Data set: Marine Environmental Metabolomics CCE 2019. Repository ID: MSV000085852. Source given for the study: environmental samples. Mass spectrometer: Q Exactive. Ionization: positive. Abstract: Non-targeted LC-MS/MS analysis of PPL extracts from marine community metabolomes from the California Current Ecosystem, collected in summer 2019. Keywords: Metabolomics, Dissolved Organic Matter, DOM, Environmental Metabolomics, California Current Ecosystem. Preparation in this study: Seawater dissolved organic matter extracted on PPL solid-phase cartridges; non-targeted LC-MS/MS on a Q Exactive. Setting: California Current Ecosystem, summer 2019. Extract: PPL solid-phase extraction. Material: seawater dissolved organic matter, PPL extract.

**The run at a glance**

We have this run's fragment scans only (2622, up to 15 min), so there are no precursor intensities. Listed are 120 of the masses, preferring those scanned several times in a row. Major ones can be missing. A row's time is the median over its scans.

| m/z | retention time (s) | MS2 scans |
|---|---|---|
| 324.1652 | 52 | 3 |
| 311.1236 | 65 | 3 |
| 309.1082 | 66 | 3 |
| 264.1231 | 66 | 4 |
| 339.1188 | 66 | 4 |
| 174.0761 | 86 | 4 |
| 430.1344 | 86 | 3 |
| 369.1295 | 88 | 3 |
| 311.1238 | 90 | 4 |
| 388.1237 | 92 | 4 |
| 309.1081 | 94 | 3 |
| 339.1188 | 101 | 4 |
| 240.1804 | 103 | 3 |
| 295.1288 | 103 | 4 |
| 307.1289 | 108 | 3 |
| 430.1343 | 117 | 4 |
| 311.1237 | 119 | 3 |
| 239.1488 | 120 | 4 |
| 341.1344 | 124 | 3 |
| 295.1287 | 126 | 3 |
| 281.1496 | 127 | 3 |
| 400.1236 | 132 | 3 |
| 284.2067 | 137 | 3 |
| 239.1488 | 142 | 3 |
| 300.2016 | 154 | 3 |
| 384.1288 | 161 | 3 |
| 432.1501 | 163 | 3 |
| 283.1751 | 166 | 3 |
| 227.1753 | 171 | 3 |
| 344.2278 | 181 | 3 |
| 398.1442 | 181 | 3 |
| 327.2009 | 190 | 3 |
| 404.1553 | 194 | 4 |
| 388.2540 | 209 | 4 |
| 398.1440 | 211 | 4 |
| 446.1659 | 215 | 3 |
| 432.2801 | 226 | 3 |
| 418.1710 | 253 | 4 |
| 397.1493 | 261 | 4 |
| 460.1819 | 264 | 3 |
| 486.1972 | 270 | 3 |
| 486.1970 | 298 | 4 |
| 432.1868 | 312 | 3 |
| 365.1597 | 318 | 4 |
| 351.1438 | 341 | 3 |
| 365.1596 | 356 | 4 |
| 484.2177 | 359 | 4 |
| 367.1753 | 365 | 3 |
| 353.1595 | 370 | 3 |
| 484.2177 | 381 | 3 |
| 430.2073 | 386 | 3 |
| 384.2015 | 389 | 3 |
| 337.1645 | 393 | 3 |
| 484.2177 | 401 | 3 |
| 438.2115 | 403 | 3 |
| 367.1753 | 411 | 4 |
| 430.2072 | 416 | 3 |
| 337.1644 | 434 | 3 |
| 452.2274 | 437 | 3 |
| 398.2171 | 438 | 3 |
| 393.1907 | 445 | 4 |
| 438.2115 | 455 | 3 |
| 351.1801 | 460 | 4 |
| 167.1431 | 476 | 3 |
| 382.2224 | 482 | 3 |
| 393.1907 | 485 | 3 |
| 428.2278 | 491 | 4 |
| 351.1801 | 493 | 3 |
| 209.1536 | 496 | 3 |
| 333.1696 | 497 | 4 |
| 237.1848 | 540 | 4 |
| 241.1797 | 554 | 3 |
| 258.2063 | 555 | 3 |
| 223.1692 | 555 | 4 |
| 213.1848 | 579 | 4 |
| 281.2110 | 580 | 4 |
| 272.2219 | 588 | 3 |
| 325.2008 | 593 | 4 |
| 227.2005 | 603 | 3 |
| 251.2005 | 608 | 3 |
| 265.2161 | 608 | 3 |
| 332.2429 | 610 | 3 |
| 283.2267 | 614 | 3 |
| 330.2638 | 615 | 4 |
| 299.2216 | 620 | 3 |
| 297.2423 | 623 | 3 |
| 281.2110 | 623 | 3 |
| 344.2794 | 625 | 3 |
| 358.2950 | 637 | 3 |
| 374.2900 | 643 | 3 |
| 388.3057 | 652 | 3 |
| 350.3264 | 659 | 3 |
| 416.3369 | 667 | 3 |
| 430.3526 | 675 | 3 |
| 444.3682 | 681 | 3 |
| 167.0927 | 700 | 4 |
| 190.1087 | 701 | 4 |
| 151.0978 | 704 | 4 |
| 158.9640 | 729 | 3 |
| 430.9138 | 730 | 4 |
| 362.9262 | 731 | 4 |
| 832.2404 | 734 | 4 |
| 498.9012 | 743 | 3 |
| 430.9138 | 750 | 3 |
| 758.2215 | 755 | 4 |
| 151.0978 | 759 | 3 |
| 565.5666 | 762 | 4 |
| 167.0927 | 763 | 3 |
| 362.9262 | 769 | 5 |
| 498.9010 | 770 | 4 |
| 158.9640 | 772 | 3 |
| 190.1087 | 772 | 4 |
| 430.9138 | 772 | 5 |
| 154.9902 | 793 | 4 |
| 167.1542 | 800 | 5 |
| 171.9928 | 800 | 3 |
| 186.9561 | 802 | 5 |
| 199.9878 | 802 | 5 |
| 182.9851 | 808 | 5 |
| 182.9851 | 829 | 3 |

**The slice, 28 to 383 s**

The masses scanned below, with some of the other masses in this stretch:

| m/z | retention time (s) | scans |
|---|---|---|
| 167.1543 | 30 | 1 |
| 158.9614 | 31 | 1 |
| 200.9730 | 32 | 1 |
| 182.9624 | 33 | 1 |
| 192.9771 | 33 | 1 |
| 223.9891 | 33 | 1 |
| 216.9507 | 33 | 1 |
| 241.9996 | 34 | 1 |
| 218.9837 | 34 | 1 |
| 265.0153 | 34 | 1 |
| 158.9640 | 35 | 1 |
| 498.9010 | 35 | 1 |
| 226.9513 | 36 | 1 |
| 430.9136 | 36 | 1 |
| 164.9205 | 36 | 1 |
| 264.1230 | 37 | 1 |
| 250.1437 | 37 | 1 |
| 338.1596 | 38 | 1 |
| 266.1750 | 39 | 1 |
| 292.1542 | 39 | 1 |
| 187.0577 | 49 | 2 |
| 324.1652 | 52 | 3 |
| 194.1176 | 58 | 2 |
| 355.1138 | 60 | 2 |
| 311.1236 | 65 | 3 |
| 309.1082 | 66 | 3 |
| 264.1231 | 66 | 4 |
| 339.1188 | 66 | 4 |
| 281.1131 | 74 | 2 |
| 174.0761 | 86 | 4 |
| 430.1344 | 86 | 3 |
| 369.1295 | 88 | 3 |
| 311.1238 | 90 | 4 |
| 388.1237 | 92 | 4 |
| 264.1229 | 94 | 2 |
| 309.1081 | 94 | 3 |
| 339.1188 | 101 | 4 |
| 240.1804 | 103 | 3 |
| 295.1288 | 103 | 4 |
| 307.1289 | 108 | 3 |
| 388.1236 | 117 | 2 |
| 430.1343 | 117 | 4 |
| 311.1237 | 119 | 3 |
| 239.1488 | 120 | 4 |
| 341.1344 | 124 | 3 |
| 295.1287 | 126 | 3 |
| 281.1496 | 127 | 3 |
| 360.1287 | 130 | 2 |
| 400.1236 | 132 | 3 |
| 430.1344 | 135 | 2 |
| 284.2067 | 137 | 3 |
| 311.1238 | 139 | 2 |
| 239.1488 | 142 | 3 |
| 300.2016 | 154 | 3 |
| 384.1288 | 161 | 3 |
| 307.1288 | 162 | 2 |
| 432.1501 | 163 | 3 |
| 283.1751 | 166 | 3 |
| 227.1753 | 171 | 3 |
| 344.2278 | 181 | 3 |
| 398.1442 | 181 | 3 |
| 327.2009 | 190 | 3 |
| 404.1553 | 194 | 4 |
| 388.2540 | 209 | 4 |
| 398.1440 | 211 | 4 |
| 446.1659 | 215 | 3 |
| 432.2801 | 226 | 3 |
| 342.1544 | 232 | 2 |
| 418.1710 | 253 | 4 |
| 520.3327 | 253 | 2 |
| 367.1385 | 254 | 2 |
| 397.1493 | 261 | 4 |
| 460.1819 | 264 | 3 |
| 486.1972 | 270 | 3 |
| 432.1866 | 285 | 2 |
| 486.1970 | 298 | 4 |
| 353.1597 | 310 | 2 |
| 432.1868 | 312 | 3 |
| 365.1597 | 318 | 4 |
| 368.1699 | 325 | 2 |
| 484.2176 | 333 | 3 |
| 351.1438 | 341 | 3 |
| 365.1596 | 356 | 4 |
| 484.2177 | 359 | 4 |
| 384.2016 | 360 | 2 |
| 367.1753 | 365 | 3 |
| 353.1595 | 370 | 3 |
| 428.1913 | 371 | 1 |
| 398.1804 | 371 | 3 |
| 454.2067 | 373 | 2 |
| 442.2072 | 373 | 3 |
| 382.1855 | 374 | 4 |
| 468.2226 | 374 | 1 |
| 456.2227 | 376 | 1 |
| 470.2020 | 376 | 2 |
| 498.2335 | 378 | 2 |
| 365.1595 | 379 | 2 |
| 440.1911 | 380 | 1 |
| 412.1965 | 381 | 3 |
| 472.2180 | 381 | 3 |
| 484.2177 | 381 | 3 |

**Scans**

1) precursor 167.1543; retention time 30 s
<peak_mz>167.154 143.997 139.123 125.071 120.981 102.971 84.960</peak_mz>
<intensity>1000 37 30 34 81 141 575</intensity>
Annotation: Reads as inorganic or metal-containing ion. A better scan would help confirm this. Confidence 0.78.

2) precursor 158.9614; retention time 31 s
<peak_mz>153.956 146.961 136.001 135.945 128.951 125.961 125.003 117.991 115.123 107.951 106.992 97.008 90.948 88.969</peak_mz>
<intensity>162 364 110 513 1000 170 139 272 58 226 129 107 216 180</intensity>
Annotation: Reads as salt cluster ion. Confidence 0.80.

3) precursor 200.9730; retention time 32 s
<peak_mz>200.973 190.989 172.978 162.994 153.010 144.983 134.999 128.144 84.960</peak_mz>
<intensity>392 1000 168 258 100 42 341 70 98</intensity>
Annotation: Probably not a sample metabolite as such: calcium adduct ion, CaC8H3NO3+. Confidence 0.93.

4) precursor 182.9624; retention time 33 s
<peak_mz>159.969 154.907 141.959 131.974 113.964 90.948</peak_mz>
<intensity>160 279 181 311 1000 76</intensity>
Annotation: Reads as inorganic or metal-containing ion. Confidence 0.80.

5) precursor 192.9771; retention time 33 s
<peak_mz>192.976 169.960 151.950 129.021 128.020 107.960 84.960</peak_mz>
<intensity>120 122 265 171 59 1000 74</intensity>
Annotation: Probably not a sample metabolite as such: calcium adduct ion, CaC3H4N3O3Na+. Confidence 0.76.

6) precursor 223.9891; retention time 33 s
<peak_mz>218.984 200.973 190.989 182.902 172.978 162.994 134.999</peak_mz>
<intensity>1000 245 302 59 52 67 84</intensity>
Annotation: Reads as metal adduct ion. Confidence 0.58.

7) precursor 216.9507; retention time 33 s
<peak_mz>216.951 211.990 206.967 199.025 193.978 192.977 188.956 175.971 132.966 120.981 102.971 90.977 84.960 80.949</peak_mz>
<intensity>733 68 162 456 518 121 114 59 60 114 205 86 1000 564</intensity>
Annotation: Reads as inorganic or metal-containing ion. Confidence 0.80.

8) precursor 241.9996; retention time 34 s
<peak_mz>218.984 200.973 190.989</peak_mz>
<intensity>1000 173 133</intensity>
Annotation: Reads as inorganic or metal-containing ion. Confidence 0.80.

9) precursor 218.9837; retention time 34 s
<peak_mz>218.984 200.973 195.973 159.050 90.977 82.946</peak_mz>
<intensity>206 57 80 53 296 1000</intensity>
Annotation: Reads as inorganic or metal-containing ion. Confidence 0.80.

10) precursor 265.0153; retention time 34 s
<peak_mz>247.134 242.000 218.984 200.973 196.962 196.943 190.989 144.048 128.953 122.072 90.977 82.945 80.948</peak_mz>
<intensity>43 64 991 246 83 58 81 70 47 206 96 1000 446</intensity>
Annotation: Reads as inorganic or metal-containing ion. Confidence 0.80.

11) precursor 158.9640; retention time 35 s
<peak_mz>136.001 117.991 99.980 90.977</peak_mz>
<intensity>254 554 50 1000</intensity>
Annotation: Reads as salt cluster ion. A better scan would help confirm this. Confidence 0.78.

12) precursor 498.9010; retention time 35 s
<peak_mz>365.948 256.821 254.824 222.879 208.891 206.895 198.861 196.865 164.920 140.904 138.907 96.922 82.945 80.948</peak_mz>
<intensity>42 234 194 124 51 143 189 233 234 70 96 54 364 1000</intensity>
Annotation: Reads as salt cluster ion. Confidence 0.80.

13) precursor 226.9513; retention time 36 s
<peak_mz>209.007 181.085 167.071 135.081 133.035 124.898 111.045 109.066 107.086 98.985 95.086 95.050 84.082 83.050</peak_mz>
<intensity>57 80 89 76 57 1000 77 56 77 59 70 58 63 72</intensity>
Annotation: Reads as salt cluster ion. A better scan would help confirm this. Confidence 0.78.

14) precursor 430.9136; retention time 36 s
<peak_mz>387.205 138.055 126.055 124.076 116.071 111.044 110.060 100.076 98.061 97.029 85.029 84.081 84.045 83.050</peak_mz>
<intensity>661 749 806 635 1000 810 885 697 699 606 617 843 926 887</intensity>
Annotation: Reads as salt cluster ion. A better scan would help confirm this. Confidence 0.78.

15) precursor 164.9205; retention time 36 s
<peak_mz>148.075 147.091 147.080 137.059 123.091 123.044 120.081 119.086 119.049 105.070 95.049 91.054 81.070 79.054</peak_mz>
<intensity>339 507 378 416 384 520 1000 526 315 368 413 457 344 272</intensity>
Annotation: No confident match or formula.

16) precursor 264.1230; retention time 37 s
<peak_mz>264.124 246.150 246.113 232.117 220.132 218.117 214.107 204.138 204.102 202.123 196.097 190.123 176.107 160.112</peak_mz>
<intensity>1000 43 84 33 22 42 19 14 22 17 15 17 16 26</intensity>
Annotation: Ion formula C14H18NO4+; adduct and structure open. Confidence 0.99.
Peaks: 264.124 = C14H18NO4+ (precursor) | 246.113 = C14H16NO3+ | 218.117 = C13H16NO2+ | 202.123 = C13H16NO+ | 196.097 = C10H14NO3+ | 190.123 = C12H16NO+ | 160.112 = C11H14N+

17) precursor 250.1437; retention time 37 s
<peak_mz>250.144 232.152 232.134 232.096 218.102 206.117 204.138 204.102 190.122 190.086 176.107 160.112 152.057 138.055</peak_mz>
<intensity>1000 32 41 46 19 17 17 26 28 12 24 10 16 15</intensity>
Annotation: Ion formula C14H20NO3+; adduct and structure open. Confidence 0.95.
Peaks: 250.144 = C14H20NO3+ (precursor) | 232.134 = C14H18NO2+ | 204.138 = C13H18NO+ | 204.102 = C12H14NO2+ | 190.122 = C12H16NO+ | 176.107 = C11H14NO+ | 160.112 = C11H14N+ | 138.055 = C7H8NO2+

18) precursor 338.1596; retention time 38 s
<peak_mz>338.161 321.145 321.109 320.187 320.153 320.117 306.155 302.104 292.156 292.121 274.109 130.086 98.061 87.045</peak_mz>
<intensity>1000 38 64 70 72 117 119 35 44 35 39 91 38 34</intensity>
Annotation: Tentative composition C17H24NO6+. This ion alone may not settle the call.

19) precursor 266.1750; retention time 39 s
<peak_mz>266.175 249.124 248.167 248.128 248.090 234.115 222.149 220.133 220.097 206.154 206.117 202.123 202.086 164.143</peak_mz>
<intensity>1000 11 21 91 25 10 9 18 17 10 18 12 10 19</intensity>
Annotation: Tentative composition C15H24NO3+.

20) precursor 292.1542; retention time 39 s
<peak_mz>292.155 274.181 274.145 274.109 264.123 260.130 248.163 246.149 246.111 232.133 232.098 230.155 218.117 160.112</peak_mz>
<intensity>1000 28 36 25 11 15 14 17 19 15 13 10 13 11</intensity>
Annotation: Likely formula C16H21NO4 ([M+H]+, ion C16H22NO4+). Confidence 0.72.
Candidates for C16H21NO4 [M+H]+, with the chance of each: 15% 4-cyano-4-(3,4-dimethoxyphenyl)-5-methylhexanoic acid, COc1ccc(C(C#N)(CCC(=O)O)C(C)C)cc1OC | 85% something else
Peaks: 292.155 = C16H22NO4+ (precursor) | 274.145 = C16H20NO3+ | 264.123 = C14H18NO4+ | 260.130 = C15H18NO3+ | 246.149 = C15H20NO2+ | 232.098 = C13H14NO3+ | 230.155 = C15H20NO+ | 160.112 = C11H14N+

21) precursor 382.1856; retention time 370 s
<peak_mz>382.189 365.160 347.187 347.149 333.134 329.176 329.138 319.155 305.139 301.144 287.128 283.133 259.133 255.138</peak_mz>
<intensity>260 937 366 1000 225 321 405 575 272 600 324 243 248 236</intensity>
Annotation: Likely formula C19H24O7 ([M+NH4]+, ion C19H28NO7+). Confidence 0.97.
Peaks: 382.189 = C19H28NO7+ (precursor) | 365.160 = C19H25O7+ | 333.134 = C18H21O6+ | 319.155 = C18H23O5+ | 305.139 = C17H21O5+ | 301.144 = C18H21O4+ | 287.128 = C17H19O4+ | 283.133 = C18H19O3+ | 259.133 = C16H19O3+ | 255.138 = C17H19O2+

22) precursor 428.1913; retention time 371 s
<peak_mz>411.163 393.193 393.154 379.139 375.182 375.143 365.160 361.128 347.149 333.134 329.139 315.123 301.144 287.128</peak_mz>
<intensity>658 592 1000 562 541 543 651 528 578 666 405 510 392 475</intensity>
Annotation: Likely formula C20H26O9 ([M+NH4]+, ion C20H30NO9+). Confidence 0.97.
Peaks: 379.139 = C19H23O8+ | 365.160 = C19H25O7+ | 347.149 = C19H23O6+ | 333.134 = C18H21O6+ | 329.139 = C19H21O5+ | 315.123 = C18H19O5+ | 301.144 = C18H21O4+ | 287.128 = C17H19O4+

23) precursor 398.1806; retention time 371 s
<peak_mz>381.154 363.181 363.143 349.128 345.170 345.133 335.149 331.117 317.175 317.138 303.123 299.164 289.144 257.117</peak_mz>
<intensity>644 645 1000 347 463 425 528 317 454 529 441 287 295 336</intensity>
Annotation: Likely formula C19H24O8 ([M+NH4]+, ion C19H28NO8+).

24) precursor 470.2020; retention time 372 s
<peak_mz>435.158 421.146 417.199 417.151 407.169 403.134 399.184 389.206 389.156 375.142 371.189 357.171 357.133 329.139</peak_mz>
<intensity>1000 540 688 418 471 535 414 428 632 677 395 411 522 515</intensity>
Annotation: Likely formula C22H28O10 ([M+NH4]+, ion C22H32NO10+).

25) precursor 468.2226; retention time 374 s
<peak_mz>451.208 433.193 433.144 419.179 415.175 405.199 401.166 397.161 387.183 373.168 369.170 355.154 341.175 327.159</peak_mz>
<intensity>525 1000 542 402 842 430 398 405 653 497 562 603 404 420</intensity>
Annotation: Likely formula C23H30O9 ([M+NH4]+, ion C23H34NO9+).

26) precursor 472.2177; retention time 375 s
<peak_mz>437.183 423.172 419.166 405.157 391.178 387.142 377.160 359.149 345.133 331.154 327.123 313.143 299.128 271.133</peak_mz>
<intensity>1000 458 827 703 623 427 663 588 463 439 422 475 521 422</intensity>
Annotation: Likely formula C22H30O10 ([M+NH4]+, ion C22H34NO10+).

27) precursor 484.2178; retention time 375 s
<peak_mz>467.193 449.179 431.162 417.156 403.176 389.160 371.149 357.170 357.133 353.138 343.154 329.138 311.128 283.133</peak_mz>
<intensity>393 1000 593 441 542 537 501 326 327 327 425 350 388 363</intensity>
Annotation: Likely formula C23H30O10 ([M+NH4]+, ion C23H34NO10+).

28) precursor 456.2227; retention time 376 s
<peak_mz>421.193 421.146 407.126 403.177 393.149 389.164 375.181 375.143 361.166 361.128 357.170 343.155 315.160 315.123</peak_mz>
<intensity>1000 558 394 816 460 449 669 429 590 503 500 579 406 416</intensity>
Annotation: Ion formula C22H34NO9+; adduct and structure open.

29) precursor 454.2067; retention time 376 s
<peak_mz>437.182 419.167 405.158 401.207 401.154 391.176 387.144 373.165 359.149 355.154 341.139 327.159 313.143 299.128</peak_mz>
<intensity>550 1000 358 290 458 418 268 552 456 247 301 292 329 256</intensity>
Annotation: Ion formula C22H32NO9+; adduct and structure open.

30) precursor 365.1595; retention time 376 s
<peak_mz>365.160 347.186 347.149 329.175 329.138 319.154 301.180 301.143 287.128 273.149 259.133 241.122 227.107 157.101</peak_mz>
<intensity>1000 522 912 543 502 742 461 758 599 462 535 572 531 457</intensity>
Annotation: Likely formula C19H24O7 ([M+H]+, ion C19H25O7+). Confidence 0.89.
Peaks: 365.160 = C19H25O7+ (precursor) | 347.149 = C19H23O6+ | 319.154 = C18H23O5+ | 287.128 = C17H19O4+ | 273.149 = C17H21O3+ | 259.133 = C16H19O3+ | 227.107 = C15H15O2+ | 157.101 = C12H13+

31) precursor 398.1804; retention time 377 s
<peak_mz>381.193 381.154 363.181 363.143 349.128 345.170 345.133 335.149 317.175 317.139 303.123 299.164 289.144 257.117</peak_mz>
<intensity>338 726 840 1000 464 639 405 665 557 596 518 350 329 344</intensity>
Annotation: Likely formula C19H24O8 ([M+NH4]+, ion C19H28NO8+).

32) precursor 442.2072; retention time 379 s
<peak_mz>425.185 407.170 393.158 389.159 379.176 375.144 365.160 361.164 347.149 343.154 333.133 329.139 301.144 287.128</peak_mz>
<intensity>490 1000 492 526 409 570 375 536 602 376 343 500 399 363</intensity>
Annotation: Likely formula C21H28O9 ([M+NH4]+, ion C21H32NO9+).

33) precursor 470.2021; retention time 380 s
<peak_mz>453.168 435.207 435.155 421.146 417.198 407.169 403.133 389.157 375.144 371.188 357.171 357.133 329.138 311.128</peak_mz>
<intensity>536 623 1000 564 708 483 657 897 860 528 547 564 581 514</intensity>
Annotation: Likely formula C22H28O10 ([M+NH4]+, ion C22H32NO10+).

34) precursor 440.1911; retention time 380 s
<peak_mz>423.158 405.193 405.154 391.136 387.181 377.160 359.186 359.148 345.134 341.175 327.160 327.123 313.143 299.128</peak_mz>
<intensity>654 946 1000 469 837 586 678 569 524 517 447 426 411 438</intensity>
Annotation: Likely formula C21H26O9 ([M+NH4]+, ion C21H30NO9+).

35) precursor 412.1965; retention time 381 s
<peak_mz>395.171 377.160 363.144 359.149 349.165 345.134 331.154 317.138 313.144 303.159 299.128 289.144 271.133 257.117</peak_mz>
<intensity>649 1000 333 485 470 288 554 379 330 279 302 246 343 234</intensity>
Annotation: Likely formula C20H26O8 ([M+NH4]+, ion C20H30NO8+).

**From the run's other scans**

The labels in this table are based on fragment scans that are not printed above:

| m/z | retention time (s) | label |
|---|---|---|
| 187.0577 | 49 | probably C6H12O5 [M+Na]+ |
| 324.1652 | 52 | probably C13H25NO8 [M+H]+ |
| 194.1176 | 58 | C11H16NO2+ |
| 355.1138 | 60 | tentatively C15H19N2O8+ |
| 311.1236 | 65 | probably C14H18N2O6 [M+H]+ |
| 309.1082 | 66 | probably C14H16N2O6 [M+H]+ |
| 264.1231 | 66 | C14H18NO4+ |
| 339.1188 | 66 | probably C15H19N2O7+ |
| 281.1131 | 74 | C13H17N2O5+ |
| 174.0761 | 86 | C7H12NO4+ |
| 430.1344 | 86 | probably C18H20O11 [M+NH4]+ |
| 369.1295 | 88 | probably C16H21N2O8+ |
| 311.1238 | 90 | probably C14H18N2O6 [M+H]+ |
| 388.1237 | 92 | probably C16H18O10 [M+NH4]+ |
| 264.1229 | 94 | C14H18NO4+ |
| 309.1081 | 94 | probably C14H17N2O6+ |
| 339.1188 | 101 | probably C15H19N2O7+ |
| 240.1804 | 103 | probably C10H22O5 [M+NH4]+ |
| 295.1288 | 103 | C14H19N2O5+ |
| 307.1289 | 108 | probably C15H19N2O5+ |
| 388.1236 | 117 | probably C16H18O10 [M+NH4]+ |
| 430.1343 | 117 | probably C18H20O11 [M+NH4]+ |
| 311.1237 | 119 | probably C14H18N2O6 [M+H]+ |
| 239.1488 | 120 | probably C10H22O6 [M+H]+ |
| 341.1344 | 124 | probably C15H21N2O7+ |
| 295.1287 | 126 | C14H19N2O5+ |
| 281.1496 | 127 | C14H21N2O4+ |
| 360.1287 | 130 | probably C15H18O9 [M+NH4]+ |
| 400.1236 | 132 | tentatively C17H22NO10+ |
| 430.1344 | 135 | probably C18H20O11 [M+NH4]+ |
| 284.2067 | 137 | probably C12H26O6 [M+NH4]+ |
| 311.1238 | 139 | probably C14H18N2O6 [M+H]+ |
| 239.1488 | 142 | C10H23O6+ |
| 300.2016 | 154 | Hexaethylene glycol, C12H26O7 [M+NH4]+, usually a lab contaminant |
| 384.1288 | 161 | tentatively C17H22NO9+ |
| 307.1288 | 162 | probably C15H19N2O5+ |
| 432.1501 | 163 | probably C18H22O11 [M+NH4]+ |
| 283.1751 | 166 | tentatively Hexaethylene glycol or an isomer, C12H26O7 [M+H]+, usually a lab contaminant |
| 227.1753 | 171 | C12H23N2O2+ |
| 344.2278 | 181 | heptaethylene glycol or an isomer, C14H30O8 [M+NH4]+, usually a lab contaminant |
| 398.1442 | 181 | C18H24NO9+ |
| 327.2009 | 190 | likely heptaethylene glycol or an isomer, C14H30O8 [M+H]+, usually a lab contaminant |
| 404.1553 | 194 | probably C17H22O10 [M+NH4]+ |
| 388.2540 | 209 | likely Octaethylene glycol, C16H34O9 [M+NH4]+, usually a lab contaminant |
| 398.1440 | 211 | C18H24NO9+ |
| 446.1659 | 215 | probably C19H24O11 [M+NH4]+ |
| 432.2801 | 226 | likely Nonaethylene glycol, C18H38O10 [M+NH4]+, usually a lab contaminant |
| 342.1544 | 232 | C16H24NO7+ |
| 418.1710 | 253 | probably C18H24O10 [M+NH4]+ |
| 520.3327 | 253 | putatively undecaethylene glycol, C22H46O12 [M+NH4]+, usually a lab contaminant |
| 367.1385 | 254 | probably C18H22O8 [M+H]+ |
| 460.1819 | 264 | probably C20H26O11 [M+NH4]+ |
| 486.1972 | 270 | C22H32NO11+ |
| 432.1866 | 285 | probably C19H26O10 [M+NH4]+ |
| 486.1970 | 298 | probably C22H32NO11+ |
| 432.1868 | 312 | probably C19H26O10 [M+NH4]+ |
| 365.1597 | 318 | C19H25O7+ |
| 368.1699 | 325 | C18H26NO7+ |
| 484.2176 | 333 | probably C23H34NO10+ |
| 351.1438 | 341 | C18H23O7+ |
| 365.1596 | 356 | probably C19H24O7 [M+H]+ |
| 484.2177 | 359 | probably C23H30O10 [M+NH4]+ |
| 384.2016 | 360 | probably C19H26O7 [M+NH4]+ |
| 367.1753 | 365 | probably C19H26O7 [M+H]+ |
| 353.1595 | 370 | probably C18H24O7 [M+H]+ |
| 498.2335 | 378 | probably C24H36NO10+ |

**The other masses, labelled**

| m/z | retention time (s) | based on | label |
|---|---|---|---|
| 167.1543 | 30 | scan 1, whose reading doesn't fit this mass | unlabelled |
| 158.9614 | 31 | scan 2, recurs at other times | probably a salt cluster ion (perhaps background, or a peak's tail) |
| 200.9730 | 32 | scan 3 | probably a calcium adduct ion |
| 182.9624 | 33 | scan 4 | probably an inorganic or metal-containing ion |
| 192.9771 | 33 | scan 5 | probably a calcium adduct ion |
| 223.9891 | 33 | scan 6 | probably a metal adduct ion |
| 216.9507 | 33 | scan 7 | probably an inorganic or metal-containing ion |
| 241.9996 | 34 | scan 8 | probably an inorganic or metal-containing ion |
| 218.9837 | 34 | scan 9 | probably an inorganic or metal-containing ion |
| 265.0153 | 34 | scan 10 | probably an inorganic or metal-containing ion |
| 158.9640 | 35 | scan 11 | probably a salt cluster ion |
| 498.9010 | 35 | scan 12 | probably a salt cluster ion |
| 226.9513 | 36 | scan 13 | probably a salt cluster ion |
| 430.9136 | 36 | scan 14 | probably a salt cluster ion |
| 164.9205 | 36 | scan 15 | unlabelled |
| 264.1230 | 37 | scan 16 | C14H18NO4+ |
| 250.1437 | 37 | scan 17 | C14H20NO3+ |
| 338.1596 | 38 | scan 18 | tentatively C17H24NO6+ |
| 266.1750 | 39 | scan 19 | tentatively C15H24NO3+ |
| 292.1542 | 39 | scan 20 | probably C16H21NO4 [M+H]+ |
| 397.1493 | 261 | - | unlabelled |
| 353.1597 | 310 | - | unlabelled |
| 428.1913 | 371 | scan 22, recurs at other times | probably C20H26O9 [M+NH4]+ (perhaps background, or a peak's tail) |
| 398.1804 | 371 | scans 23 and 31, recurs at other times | probably C19H24O8 [M+NH4]+ (perhaps background, or a peak's tail) |
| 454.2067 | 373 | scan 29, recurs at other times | probably C22H32NO9+ (perhaps background, or a peak's tail) |
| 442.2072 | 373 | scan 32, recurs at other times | probably C21H28O9 [M+NH4]+ (perhaps background, or a peak's tail) |
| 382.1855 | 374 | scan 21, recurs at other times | probably C19H24O7 [M+NH4]+ (perhaps background, or a peak's tail) |
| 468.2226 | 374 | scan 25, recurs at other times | probably C23H30O9 [M+NH4]+ (perhaps background, or a peak's tail) |
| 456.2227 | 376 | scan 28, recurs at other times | probably C22H34NO9+ (perhaps background, or a peak's tail) |
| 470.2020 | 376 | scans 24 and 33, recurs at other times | probably C22H28O10 [M+NH4]+ (perhaps background, or a peak's tail) |
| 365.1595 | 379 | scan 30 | probably C19H24O7 [M+H]+ |
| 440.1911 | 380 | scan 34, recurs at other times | probably C21H26O9 [M+NH4]+ (perhaps background, or a peak's tail) |
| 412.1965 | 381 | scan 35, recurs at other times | probably C20H26O8 [M+NH4]+ (perhaps background, or a peak's tail) |
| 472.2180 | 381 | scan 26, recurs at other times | probably C22H30O10 [M+NH4]+ (perhaps background, or a peak's tail) |
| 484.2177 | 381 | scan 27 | probably C23H30O10 [M+NH4]+ |